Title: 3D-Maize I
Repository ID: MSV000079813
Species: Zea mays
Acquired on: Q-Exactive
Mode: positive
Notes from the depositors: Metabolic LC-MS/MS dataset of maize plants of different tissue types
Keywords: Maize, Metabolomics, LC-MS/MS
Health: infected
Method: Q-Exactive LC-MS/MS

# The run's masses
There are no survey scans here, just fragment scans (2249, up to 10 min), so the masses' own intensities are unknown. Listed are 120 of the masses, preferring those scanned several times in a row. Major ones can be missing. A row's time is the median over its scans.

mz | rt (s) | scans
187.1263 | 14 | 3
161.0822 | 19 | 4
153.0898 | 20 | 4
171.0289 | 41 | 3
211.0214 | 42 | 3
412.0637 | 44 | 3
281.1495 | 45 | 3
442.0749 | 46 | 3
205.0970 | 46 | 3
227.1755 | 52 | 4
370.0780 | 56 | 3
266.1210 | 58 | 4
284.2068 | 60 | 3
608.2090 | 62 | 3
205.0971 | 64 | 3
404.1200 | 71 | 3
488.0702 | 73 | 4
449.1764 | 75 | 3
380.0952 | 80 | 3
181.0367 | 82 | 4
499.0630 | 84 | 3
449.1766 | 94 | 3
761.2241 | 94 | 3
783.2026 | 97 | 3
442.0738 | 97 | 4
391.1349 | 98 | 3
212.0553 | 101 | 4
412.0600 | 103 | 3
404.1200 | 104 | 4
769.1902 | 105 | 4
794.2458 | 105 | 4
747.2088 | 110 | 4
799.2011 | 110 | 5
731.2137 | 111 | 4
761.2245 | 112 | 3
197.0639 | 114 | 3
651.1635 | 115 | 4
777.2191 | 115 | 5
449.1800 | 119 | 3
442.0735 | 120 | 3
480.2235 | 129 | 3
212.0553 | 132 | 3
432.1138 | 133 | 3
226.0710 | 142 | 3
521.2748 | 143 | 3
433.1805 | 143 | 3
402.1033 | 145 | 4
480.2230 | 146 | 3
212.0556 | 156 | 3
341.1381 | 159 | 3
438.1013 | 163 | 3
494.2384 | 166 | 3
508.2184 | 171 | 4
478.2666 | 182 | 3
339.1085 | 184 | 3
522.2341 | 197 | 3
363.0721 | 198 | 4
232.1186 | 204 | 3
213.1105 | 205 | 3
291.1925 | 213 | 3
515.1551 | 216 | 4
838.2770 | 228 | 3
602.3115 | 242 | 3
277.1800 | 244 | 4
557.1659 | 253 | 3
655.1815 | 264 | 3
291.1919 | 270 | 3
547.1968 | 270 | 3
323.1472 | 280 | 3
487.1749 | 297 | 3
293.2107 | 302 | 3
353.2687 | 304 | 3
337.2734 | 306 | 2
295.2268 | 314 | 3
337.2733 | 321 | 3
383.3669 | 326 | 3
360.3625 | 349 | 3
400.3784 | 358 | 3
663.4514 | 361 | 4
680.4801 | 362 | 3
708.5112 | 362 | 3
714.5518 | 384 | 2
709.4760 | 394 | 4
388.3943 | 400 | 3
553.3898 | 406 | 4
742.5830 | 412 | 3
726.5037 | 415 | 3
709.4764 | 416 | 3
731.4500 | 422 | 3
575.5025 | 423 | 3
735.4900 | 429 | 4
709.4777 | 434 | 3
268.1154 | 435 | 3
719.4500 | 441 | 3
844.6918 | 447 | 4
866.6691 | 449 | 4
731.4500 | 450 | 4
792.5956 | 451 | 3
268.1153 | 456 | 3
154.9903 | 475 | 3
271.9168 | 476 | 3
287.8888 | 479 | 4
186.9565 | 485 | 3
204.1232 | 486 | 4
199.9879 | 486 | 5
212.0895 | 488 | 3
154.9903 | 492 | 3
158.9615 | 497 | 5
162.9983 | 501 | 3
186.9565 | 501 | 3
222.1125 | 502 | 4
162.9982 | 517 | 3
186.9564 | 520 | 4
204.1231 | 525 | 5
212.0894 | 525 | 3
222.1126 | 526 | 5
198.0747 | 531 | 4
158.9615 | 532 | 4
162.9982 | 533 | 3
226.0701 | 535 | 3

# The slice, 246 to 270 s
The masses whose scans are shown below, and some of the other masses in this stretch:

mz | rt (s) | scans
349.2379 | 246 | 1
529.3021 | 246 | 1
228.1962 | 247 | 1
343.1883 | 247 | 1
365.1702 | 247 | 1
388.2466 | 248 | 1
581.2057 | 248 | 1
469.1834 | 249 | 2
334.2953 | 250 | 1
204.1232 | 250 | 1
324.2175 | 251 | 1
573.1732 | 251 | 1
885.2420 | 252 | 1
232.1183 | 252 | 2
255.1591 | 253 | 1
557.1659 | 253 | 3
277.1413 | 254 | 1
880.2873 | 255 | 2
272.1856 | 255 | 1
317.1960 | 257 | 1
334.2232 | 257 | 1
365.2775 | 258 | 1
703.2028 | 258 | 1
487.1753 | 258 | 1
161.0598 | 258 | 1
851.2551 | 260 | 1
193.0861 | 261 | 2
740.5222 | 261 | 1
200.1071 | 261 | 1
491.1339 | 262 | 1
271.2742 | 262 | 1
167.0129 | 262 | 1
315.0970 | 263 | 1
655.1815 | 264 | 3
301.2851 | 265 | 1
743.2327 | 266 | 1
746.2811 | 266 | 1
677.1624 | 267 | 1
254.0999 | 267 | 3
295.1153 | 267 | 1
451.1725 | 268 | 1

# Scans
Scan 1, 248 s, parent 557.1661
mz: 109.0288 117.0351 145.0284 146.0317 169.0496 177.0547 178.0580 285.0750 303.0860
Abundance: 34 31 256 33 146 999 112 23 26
Ion formula C28H29O12+; adduct and structure open. Estimated probability 0.91. Likely class: Cinnamic acids and derivatives.

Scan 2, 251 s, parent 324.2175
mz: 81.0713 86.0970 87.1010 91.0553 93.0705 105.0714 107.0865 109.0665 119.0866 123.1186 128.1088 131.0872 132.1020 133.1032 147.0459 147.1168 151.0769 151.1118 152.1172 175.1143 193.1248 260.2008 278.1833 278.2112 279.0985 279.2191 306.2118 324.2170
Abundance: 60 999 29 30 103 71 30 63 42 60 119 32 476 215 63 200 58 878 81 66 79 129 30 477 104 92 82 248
[M+H]+, C18H29NO4, CCC=CCC1C(=O)CCC1CC(=O)NC(C(=O)O)C(C)CC, JA-L-Ile [level 2] No standard was run, so an isomer is possible.

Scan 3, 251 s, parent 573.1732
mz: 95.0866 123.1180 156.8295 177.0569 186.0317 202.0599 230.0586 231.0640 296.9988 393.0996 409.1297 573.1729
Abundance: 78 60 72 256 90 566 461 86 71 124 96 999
Ion formula probably C30H30NaO10+. Estimated probability 0.77.

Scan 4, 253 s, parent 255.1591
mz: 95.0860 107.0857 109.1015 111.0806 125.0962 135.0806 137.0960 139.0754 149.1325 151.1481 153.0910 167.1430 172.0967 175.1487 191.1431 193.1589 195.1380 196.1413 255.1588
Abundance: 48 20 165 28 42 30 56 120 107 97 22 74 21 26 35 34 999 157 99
Ion formula C14H23O4+; adduct and structure open. Estimated probability 0.99.

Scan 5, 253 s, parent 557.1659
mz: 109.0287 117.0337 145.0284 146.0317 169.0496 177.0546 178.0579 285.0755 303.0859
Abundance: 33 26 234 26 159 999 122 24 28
Ion formula C28H29O12+; adduct and structure open. Estimated probability 0.91. Likely class: Cinnamic acids and derivatives.

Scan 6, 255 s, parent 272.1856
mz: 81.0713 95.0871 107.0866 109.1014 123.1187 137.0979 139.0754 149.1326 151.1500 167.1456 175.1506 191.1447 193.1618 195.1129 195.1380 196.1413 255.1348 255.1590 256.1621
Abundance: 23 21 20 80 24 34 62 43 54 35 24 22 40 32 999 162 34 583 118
Ion C14H26NO4+, likely [M+NH4]+ of C14H22O4; structure open. Estimated probability 0.99.
Possible structures for C14H22O4 [M+NH4]+ (probability): CCC1(C(C)C)OC(=O)C(=C(C)OC(C)=O)C1C 0.17; CC(C)(C)CC(C)(C)C1=CC(=O)OC1CC(=O)O 0.06; CCC1(CC)OC(=O)C(=C(C)OC(C)=O)C1(C)C 0.05; none of these 0.72

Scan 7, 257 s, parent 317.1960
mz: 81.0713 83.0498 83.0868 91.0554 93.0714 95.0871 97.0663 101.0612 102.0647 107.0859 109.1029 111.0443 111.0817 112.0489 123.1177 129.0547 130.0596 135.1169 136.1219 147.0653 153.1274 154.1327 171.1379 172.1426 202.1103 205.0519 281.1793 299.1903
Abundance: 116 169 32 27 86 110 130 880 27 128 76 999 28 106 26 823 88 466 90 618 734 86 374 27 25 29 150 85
Ion C16H29O6+, likely [M+H]+ of C16H28O6; structure open. Estimated probability 0.97.

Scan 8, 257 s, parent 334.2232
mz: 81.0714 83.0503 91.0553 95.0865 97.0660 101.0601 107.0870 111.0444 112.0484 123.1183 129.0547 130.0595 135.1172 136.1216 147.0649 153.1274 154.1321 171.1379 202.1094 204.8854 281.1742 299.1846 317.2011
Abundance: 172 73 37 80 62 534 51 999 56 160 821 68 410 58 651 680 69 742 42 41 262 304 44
Comes out with scan 7, and together they fit one molecule, C16H28O6, as [M+H]+ there and [M+NH4]+ here. The ion is then C16H32NO6+.
Possible structures for C16H28O6 [M+NH4]+ (probability): O=C(O)CCCCCCCCCOC(=O)CCCCC(=O)O (in silico) 0.17; none of these 0.83

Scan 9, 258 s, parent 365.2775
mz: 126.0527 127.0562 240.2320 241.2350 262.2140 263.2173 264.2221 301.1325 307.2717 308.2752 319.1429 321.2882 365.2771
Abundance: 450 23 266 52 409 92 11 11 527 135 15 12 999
[M+Na]+ of C19H38N2O3: Lauramidopropyl betaine, CCCCCCCCCCCC(=O)NCCC[N+](C)(C)CC(=O)[O-], or an isomer much like it. Estimated probability 0.92. Likely class: Carboxylic acids and derivatives.

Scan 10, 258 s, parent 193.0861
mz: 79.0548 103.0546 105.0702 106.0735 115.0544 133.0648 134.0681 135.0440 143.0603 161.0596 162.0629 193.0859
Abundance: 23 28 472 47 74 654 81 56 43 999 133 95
[M+H-H2O]+ of Sinapyl alcohol (C11H14O4); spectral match. COc1cc(C=CCO)cc(OC)c1O. Compound class: Benzenoids / Phenols.

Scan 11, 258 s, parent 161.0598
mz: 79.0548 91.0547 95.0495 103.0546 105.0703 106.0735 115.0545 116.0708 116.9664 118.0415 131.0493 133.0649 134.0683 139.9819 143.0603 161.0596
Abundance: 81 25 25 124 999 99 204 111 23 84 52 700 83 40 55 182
Ion formula C10H9O2+; adduct and structure open. Possibly formed in the source. Estimated probability 1.00.

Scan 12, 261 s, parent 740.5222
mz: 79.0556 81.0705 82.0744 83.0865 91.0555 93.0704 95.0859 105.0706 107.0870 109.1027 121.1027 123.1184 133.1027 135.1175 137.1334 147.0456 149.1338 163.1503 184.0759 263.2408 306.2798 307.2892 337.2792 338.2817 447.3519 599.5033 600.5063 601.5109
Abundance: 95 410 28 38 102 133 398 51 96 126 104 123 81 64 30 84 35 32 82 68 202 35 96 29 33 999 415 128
Ion formula C41H75NO8P+; adduct and structure open. Estimated probability 1.00. Likely class: Glycerophospholipids.

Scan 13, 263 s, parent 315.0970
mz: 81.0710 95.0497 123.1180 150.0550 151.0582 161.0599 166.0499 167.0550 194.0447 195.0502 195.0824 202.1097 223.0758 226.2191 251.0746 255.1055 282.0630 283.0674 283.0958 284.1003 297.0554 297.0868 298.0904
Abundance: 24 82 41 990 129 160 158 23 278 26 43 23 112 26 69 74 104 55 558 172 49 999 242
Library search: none. No formula scored well. Neutral losses: H2O to 297.0868. Low-mass fragments fit 95.0497 C6H7O+.

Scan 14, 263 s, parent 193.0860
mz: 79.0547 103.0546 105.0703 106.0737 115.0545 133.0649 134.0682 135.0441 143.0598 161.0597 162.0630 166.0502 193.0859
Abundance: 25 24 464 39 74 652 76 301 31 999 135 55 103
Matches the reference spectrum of Sinapyl alcohol. Formula C11H14O4, ion [M+H-H2O]+, structure COc1cc(C=CCO)cc(OC)c1O.

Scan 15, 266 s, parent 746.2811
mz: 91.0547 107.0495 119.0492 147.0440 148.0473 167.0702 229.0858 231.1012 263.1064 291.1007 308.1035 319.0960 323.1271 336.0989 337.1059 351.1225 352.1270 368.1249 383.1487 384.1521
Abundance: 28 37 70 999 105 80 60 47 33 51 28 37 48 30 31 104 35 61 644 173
Ion C40H44NO13+, likely [M+NH4]+ of C40H40O13; structure open. Estimated probability 0.99.

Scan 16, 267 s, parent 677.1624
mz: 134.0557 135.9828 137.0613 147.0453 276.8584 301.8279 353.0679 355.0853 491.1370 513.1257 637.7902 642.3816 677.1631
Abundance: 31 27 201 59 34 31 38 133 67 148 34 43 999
Ion formula probably C36H30NaO12+. This ion alone may not settle the call.

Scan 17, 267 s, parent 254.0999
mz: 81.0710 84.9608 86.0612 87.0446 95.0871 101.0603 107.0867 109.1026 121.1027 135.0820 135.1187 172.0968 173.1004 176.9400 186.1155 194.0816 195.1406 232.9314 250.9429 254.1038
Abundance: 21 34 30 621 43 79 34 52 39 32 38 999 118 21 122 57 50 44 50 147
Ion C10H17NNaO5+, likely [M+Na]+ of C10H17NO5; structure open. This ion alone may not settle the call. Estimated probability 0.91.

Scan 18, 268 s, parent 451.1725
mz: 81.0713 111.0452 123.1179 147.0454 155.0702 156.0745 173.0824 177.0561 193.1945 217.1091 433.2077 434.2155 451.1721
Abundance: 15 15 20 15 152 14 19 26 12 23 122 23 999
Ion formula probably C24H28NaO7+. This ion alone may not settle the call. Estimated probability 0.73.

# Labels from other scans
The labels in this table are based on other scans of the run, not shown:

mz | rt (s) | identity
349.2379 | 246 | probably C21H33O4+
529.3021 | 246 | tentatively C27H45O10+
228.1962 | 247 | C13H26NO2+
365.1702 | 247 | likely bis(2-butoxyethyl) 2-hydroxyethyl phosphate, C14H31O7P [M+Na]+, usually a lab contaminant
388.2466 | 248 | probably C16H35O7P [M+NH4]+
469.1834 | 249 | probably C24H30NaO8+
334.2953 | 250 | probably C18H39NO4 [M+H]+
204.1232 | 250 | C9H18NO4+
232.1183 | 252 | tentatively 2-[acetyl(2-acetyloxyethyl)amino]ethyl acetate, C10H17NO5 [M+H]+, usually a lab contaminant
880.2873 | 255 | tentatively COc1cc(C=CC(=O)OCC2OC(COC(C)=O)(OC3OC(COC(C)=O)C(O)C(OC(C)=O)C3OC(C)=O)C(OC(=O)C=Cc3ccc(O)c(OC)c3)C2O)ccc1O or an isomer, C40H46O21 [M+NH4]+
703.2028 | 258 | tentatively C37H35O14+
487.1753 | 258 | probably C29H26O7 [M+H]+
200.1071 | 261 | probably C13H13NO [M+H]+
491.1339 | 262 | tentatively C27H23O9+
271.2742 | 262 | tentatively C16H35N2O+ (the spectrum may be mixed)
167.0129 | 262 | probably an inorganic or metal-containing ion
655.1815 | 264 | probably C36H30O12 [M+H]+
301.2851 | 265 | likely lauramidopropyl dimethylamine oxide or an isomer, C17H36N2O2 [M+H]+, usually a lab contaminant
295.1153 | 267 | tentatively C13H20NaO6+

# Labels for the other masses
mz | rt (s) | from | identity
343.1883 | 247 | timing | probably [M+H]+ of the molecule that gives 365.1702 (likely bis(2-butoxyethyl) 2-hydroxyethyl phosphate), usually a lab contaminant
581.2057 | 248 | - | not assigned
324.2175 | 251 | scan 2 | putatively JA-L-Ile or an isomer, C18H29NO4 [M+H]+
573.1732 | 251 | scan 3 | tentatively C30H30NaO10+
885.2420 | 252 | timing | probably [M+Na]+ of the molecule that gives 880.2873 (C40H46O21)
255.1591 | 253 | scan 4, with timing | probably [M+H]+ of the molecule that gives 272.1856 (C14H22O4)
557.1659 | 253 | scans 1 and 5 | C28H29O12+
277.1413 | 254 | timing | probably [M+Na]+ of the molecule that gives 272.1856 (C14H22O4)
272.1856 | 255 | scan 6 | probably C14H22O4 [M+NH4]+
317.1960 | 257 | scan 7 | probably C16H28O6 [M+H]+
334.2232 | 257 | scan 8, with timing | probably [M+NH4]+ of the molecule that gives 317.1960 (C16H28O6)
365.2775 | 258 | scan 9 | Lauramidopropyl betaine or an isomer, C19H38N2O3 [M+Na]+, usually a lab contaminant
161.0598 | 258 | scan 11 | C10H9O2+
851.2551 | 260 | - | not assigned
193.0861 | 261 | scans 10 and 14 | putatively Sinapyl alcohol, C11H14O4 [M+H-H2O]+
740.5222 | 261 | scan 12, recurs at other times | C41H75NO8P+ (perhaps background, or a peak's tail)
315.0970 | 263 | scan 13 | not assigned
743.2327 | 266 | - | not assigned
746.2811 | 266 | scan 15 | probably C40H40O13 [M+NH4]+
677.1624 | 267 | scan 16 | tentatively C36H30NaO12+
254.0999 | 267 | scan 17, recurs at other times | probably C10H17NO5 [M+Na]+ (perhaps background, or a peak's tail)
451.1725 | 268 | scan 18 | tentatively C24H28NaO7+

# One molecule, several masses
- At 247 s, 2 masses probably come from one molecule, likely bis(2-butoxyethyl) 2-hydroxyethyl phosphate (C14H31O7P), usually a lab contaminant: 365.1702 [M+Na]+ and 343.1883 [M+H]+.
- At 255 s, 2 masses probably come from one molecule, tentatively COc1cc(C=CC(=O)OCC2OC(COC(C)=O)(OC3OC(COC(C)=O)C(O)C(OC(C)=O)C3OC(C)=O)C(OC(=O)C=Cc3ccc(O)c(OC)c3)C2O)ccc1O or an isomer (C40H46O21): 880.2873 [M+NH4]+ and 885.2420 [M+Na]+.
- At 255 s, 3 masses probably come from one molecule, C14H22O4: 272.1856 [M+NH4]+, 255.1591 [M+H]+ and 277.1413 [M+Na]+.
- At 257 s, 2 masses probably come from one molecule, C16H28O6: 317.1960 [M+H]+ and 334.2232 [M+NH4]+.